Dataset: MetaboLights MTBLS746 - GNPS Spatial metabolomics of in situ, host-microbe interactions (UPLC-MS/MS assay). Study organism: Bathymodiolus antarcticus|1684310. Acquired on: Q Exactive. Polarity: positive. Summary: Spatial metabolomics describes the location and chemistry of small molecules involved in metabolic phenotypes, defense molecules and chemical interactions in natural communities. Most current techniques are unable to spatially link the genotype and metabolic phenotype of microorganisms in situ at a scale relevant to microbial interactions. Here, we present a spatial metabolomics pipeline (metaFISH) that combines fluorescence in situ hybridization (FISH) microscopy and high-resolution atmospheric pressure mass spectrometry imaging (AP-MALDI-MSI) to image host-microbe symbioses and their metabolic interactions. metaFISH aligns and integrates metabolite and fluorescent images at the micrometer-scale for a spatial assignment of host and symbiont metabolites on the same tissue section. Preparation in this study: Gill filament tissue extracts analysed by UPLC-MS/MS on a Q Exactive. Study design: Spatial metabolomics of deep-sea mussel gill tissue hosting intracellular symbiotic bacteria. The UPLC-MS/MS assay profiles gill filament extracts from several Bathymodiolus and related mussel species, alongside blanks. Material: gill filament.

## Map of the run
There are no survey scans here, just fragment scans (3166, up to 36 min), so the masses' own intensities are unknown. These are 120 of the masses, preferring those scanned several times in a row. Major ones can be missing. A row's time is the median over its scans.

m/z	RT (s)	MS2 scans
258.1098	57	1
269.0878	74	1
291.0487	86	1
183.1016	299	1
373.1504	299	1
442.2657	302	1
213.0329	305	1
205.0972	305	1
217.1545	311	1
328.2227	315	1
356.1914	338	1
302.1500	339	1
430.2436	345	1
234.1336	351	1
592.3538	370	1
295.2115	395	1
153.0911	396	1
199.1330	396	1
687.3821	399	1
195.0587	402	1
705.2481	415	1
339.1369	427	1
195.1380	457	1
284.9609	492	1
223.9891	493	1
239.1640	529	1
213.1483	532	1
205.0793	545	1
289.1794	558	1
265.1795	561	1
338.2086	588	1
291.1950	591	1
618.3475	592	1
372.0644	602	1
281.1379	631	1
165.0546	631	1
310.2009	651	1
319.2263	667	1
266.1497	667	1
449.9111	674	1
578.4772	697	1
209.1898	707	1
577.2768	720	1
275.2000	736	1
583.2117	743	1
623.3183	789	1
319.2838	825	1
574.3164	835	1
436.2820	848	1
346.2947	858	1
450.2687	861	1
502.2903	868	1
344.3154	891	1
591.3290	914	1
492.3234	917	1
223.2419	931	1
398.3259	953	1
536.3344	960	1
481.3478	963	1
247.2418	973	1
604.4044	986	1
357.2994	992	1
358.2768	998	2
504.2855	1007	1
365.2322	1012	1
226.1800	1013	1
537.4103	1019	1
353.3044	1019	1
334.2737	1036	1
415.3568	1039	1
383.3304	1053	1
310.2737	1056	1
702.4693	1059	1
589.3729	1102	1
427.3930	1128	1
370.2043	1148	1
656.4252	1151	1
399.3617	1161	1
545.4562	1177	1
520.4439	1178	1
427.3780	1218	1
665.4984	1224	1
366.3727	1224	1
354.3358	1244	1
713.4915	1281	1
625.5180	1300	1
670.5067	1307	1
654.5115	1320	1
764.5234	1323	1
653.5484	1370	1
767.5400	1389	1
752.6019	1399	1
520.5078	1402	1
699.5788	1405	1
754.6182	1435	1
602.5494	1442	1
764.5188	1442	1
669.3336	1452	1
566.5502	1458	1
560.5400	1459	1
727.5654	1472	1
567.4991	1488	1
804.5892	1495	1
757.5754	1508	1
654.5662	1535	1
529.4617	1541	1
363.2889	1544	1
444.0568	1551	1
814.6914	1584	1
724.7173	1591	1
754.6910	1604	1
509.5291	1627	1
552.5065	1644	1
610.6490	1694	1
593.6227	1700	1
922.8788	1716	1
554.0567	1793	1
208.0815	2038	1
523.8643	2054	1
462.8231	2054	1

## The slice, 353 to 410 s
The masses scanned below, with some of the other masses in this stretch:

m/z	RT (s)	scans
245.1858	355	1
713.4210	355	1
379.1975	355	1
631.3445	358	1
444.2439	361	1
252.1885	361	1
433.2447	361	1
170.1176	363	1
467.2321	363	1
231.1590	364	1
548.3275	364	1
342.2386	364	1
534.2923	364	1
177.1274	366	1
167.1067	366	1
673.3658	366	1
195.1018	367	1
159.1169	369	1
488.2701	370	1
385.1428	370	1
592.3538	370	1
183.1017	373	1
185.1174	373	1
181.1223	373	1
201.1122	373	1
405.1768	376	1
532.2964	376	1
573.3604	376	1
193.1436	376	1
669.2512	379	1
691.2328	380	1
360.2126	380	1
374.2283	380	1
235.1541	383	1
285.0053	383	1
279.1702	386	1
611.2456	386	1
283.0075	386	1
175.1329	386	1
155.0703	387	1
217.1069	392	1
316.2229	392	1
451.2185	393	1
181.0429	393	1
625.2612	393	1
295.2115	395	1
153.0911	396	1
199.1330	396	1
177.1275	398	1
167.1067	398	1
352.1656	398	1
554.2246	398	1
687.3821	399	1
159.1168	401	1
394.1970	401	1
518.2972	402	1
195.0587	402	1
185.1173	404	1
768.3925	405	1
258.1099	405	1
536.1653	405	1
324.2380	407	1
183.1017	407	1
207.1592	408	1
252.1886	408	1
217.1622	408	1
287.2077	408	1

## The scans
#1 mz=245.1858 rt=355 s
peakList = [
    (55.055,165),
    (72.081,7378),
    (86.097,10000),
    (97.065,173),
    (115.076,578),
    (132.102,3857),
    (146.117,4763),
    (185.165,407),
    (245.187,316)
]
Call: Ion C12H25N2O3+, likely [M+H]+ of C12H24N2O3; structure open. Likely class: Carboxylic acids and derivatives.

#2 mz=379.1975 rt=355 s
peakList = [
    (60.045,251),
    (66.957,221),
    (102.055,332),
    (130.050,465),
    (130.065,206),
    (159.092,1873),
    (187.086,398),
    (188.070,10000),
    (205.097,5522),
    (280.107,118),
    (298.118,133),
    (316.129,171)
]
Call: Tentative composition C18H27N4O5+.
Possible structures for C18H23N3O5 [M+NH4]+ (probability): 29% CC(C)(C)OC(=O)NCC(=O)NC(Cc1c[nH]c2ccccc12)C(=O)O | 71% none of these

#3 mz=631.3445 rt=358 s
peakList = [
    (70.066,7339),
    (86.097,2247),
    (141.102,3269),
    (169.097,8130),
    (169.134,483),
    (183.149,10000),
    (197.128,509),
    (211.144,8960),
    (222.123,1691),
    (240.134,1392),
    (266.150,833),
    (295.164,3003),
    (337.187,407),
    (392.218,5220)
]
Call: Tentative composition C31H47N6O8+.

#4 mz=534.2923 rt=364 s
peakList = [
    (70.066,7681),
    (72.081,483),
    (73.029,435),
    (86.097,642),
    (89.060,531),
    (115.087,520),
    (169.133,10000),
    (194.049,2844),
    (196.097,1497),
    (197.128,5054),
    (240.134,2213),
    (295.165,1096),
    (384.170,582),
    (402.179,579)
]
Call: Fragments with one fitting formula: 169.133 C9H17N2O+, 115.087 C5H11N2O+, 89.060 C4H9O2+, 86.097 C5H12N+, 70.066 C4H8N+. Possible markers: 70.066 (proline immonium).

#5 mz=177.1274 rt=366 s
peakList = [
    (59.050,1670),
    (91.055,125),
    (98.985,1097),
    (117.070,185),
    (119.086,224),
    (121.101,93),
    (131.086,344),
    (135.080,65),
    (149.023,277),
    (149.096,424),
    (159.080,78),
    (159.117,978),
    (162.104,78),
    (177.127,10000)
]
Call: The ion is C12H17O+.

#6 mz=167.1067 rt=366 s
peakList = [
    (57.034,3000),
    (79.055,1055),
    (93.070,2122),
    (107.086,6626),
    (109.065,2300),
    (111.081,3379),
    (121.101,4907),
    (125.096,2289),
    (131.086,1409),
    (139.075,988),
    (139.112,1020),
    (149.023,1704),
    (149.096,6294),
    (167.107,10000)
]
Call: The ion is C10H15O2+.

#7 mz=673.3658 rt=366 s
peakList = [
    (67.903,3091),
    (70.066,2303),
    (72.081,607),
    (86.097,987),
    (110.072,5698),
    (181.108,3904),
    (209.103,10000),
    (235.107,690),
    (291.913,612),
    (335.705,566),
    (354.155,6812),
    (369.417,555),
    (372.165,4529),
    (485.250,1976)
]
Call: Ion C32H49N8O8+, likely [M+H]+ of C32H48N8O8; structure open.

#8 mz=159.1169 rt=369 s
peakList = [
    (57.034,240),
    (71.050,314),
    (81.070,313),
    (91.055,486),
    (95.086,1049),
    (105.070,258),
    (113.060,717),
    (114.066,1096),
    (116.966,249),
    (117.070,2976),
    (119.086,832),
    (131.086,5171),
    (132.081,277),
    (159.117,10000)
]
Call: The ion is C12H15+.

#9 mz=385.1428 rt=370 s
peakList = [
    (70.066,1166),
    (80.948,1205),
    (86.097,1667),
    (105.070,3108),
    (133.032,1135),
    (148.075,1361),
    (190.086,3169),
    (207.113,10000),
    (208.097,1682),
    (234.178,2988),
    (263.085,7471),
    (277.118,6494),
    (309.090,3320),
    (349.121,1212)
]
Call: Fragments with one fitting formula: 105.070 C8H9+, 86.097 C5H12N+, 70.066 C4H8N+. Possible markers: 86.097 (leucine or isoleucine immonium).

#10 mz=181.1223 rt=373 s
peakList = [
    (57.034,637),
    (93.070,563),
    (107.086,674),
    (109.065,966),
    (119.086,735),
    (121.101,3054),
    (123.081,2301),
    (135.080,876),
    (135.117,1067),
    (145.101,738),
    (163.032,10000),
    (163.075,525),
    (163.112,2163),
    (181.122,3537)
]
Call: The ion is C11H17O2+.

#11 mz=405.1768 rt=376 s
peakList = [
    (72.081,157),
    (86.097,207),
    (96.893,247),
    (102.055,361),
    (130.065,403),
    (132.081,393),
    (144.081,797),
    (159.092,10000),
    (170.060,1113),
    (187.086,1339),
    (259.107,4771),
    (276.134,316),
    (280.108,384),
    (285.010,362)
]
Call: Tentatively CC(NC(=O)C(Cc1c[nH]c2ccccc12)NC(=O)C(N)CCC(=O)O)C(=O)O or a related isomer (C19H24N4O6, [M+H]+).

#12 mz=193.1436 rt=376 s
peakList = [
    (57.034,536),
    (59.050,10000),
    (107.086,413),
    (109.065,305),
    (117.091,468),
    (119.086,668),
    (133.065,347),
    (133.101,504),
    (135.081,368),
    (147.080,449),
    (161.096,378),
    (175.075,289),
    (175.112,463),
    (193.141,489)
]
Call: Ion C9H21O4+, likely [M+H]+ of C9H20O4; structure open. Likely class: Organooxygen compounds.
Possible structures for C9H20O4 [M+H]+ (probability): 17% 2-[2-(2-hydroxypropoxy)propoxy]propan-1-ol, CC(O)COC(C)COC(C)CO | 7% 3-[3-(3-hydroxypropoxy)propoxy]propan-1-ol, OCCCOCCCOCCCO | 76% none of these

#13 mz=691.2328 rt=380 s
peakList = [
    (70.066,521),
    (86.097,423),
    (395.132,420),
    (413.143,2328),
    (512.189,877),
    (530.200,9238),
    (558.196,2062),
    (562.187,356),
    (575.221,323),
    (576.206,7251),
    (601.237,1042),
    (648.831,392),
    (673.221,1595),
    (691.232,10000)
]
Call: Candidate ion formulas, none certain: C36H39N2O10S+, score 0.10. Fragments with one fitting formula: 70.066 C4H8N+.

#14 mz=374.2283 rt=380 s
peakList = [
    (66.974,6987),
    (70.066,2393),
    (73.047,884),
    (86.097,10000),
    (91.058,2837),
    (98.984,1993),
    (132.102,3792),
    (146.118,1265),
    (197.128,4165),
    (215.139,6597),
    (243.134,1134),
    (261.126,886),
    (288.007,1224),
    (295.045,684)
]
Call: Ion C17H32N3O6+, likely [M+H]+ of C17H31N3O6; structure open.
Possible structures for C17H31N3O6 [M+H]+ (probability): 13% Ile-Glu-Ile, CCC(C)C(N)C(=O)NC(CCC(=O)O)C(=O)NC(C(=O)O)C(C)CC | 10% Leu-Glu-Leu, CC(C)CC(N)C(=O)NC(CCC(=O)O)C(=O)NC(CC(C)C)C(=O)O | 8% Leu-Glu-Ile, CCC(C)C(NC(=O)C(CCC(=O)O)NC(=O)C(N)CC(C)C)C(=O)O | 6% Glu-Ile-Leu, CCC(C)C(NC(=O)C(N)CCC(=O)O)C(=O)NC(CC(C)C)C(=O)O | 63% none of these

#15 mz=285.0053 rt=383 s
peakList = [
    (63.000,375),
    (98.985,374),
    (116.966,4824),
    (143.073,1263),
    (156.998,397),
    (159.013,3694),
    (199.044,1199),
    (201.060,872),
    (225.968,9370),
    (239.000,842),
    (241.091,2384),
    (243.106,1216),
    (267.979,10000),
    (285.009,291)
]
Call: Reads as inorganic or metal-containing ion.

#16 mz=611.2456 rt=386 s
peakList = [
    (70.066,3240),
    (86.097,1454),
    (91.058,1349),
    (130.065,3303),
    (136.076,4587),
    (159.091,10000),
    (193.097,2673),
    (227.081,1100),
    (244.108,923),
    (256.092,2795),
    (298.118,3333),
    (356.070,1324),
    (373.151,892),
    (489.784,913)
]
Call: Tentative composition C29H35N6O9+.

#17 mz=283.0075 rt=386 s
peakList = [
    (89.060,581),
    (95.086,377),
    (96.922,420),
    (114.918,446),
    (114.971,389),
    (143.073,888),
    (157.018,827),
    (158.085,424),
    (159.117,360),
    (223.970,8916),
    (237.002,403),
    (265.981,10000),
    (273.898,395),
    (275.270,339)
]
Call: Tentatively 5-Bromo-tryptophan, NC(Cc1c[nH]c2ccc(Br)cc12)C(=O)O or a related isomer (C11H11BrN2O2, [M+H]+). Likely class: Indoles and derivatives.
Possible structures for C11H11BrN2O2 [M+H]+ (probability): 22% 5-Bromo-tryptophan, NC(Cc1c[nH]c2ccc(Br)cc12)C(=O)O | 18% 2-amino-3-(6-bromo-1H-indol-3-yl)propanoic acid, NC(Cc1c[nH]c2cc(Br)ccc12)C(=O)O | 60% none of these

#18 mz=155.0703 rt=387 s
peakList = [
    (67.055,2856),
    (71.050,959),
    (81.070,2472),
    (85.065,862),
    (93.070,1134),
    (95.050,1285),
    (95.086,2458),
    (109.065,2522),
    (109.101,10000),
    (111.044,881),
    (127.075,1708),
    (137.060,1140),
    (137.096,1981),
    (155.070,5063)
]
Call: Ion C8H11O3+, likely [M+H]+ of C8H10O3; structure open.

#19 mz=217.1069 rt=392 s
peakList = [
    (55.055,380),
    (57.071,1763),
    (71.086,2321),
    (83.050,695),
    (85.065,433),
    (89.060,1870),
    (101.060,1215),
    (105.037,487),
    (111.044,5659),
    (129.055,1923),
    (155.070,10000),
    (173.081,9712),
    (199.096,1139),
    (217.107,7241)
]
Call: The ion is C10H17O5+.

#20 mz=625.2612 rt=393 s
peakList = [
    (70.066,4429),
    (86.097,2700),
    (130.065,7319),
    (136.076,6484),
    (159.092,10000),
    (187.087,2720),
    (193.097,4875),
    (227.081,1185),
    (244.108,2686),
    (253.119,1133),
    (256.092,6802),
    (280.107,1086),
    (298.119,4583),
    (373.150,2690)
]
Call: Tentative composition C30H37N6O9+.

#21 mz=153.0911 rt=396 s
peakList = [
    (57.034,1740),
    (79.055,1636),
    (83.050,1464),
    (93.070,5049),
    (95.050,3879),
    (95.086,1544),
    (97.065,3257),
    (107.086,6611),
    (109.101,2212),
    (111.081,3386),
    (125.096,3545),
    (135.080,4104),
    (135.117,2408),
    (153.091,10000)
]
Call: The ion is C9H13O2+.

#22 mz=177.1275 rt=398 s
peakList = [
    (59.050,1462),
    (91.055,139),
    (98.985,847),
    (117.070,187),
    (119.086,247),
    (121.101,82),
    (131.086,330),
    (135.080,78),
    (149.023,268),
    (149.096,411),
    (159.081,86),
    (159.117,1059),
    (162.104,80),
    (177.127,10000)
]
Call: The ion is C12H17O+.

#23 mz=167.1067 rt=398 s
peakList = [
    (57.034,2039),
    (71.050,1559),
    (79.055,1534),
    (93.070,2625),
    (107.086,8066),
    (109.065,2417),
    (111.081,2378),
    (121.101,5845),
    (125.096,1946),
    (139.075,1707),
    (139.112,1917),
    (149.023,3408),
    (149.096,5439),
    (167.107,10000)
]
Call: The ion is C10H15O2+.

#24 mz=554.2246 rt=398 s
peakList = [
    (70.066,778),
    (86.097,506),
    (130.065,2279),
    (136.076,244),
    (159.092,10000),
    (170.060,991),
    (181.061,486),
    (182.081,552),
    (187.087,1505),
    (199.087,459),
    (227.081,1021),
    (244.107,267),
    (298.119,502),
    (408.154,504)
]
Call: Ion C27H32N5O8+, likely [M+H]+ of C27H31N5O8; structure open. Likely class: Polypeptides.

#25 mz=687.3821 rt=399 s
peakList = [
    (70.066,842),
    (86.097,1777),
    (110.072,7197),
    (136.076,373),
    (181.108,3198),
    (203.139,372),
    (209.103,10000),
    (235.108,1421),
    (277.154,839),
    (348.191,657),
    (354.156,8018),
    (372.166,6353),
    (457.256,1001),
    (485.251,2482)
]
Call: Fragments with one fitting formula: 110.072 C5H8N3+, 86.097 C5H12N+, 70.066 C4H8N+. Possible markers: 110.072 (histidine immonium), 86.097 (leucine or isoleucine immonium).

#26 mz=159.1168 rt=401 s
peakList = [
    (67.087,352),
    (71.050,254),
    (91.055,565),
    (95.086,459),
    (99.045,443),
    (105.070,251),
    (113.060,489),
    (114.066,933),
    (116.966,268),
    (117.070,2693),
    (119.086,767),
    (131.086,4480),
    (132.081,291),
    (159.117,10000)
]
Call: The ion is C12H15+.

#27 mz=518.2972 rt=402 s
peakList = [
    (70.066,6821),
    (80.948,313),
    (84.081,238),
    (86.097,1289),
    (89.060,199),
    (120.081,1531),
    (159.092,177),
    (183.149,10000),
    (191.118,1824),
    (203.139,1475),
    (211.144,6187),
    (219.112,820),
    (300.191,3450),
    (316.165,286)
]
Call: Fragments with one fitting formula: 120.081 C8H10N+, 86.097 C5H12N+, 70.066 C4H8N+. Possible markers: 120.081 (phenylalanine immonium), 70.066 (proline immonium).

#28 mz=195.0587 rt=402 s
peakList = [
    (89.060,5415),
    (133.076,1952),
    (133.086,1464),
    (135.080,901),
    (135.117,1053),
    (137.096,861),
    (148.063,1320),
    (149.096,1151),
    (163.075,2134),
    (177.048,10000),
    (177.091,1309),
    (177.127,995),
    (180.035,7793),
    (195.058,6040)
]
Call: Losses from the precursor: H2O to 177.048. Fragments with one fitting formula: 135.080 C9H11O+, 133.076 C8H9N2+.

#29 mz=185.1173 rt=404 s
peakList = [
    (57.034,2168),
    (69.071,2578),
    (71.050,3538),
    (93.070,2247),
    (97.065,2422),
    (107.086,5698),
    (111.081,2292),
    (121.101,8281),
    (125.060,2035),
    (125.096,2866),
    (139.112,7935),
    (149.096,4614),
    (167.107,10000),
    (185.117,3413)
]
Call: Ion C10H17O3+, likely [M+H]+ of C10H16O3; structure open.

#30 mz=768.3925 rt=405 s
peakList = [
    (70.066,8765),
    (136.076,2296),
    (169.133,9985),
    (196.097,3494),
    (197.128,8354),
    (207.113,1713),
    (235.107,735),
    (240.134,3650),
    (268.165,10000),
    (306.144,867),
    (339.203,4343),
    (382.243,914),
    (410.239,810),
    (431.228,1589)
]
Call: Fragments with one fitting formula: 169.133 C9H17N2O+, 136.076 C8H10NO+, 70.066 C4H8N+. Possible markers: 136.076 (tyrosine immonium), 70.066 (proline immonium).

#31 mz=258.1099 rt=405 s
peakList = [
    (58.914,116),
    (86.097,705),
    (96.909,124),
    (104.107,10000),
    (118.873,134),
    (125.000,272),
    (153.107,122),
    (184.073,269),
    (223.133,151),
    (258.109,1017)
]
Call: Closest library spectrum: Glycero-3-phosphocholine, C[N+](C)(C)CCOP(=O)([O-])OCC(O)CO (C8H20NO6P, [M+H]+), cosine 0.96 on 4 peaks; too weak to name it. Candidate ion formulas, none certain: C8H21NO6P+, score 0.78; C10H21KNO4+, score 0.08. Fragments with one fitting formula: 104.107 C5H14NO+, 86.097 C5H12N+. Possible markers: 104.107 (choline).

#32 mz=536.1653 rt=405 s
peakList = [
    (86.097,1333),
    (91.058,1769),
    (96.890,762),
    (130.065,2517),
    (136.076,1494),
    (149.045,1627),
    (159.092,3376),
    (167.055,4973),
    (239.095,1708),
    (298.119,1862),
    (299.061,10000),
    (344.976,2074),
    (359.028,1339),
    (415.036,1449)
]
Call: Reads as siloxane background ion.

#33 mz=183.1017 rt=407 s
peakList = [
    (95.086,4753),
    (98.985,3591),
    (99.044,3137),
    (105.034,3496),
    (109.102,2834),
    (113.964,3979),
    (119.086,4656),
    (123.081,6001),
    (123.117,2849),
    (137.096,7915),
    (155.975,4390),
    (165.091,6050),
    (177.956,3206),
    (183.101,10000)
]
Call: Tentative composition C10H15O3+. This spectrum alone may not be enough to confirm it.

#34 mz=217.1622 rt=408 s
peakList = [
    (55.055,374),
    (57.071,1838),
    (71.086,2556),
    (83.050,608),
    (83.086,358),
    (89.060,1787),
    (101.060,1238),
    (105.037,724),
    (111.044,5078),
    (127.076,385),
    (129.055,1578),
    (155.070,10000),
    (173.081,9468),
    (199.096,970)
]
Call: Fragments with one fitting formula: 71.086 C5H11+.

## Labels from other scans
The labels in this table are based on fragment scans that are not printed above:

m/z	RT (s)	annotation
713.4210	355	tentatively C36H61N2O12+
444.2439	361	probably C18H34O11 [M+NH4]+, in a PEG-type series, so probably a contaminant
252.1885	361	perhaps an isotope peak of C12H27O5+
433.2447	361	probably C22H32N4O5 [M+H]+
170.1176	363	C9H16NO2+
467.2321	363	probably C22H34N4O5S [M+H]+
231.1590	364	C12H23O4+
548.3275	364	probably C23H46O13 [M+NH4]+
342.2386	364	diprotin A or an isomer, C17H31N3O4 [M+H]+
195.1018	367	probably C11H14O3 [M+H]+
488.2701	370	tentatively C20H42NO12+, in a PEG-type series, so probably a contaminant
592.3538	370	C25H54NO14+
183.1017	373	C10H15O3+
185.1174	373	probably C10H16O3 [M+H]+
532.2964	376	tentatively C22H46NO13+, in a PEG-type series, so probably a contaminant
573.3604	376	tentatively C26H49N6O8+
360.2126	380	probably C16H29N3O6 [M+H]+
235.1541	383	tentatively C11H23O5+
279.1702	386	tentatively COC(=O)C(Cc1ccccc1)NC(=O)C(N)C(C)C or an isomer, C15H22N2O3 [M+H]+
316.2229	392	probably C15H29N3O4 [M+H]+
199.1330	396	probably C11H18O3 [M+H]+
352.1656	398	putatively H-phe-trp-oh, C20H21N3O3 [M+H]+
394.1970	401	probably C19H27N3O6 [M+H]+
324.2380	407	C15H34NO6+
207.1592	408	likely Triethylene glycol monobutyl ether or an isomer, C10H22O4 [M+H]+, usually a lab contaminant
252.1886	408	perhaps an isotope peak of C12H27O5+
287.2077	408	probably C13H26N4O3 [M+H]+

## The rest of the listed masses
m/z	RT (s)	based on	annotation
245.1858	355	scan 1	probably C12H24N2O3 [M+H]+
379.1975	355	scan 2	tentatively C18H27N4O5+
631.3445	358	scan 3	tentatively C31H47N6O8+
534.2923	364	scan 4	unassigned
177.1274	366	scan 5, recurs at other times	C12H17O+ (perhaps background, or a peak's tail)
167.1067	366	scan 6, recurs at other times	C10H15O2+ (perhaps background, or a peak's tail)
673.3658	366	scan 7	probably C32H48N8O8 [M+H]+
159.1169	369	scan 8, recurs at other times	C12H15+ (perhaps background, or a peak's tail)
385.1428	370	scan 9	unassigned
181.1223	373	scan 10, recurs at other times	probably C11H17O2+ (perhaps background, or a peak's tail)
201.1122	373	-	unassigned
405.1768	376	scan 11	tentatively CC(NC(=O)C(Cc1c[nH]c2ccccc12)NC(=O)C(N)CCC(=O)O)C(=O)O or an isomer, C19H24N4O6 [M+H]+
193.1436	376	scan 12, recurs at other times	probably C9H20O4 [M+H]+ (perhaps background, or a peak's tail)
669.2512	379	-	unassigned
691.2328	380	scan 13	unassigned
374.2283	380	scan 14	probably C17H31N3O6 [M+H]+
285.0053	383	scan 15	probably an inorganic or metal-containing ion
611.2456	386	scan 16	tentatively C29H35N6O9+
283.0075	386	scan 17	tentatively 5-Bromo-tryptophan or an isomer, C11H11BrN2O2 [M+H]+
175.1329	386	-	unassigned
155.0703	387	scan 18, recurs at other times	probably C8H10O3 [M+H]+ (perhaps background, or a peak's tail)
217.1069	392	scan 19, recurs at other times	C10H17O5+ (perhaps background, or a peak's tail)
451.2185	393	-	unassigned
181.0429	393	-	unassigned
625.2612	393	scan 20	tentatively C30H37N6O9+
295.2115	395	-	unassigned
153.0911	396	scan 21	C9H13O2+
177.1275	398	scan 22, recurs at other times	C12H17O+ (perhaps background, or a peak's tail)
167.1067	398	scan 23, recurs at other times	C10H15O2+ (perhaps background, or a peak's tail)
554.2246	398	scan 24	probably C27H31N5O8 [M+H]+
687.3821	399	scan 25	unassigned
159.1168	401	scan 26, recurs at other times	C12H15+ (perhaps background, or a peak's tail)
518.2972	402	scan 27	unassigned
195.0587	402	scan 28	unassigned
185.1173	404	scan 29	probably C10H16O3 [M+H]+
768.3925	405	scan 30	unassigned
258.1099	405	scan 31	unassigned
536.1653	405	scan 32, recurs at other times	probably a siloxane background ion (perhaps background, or a peak's tail)
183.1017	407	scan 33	tentatively C10H15O3+
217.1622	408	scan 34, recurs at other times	unassigned (perhaps background, or a peak's tail)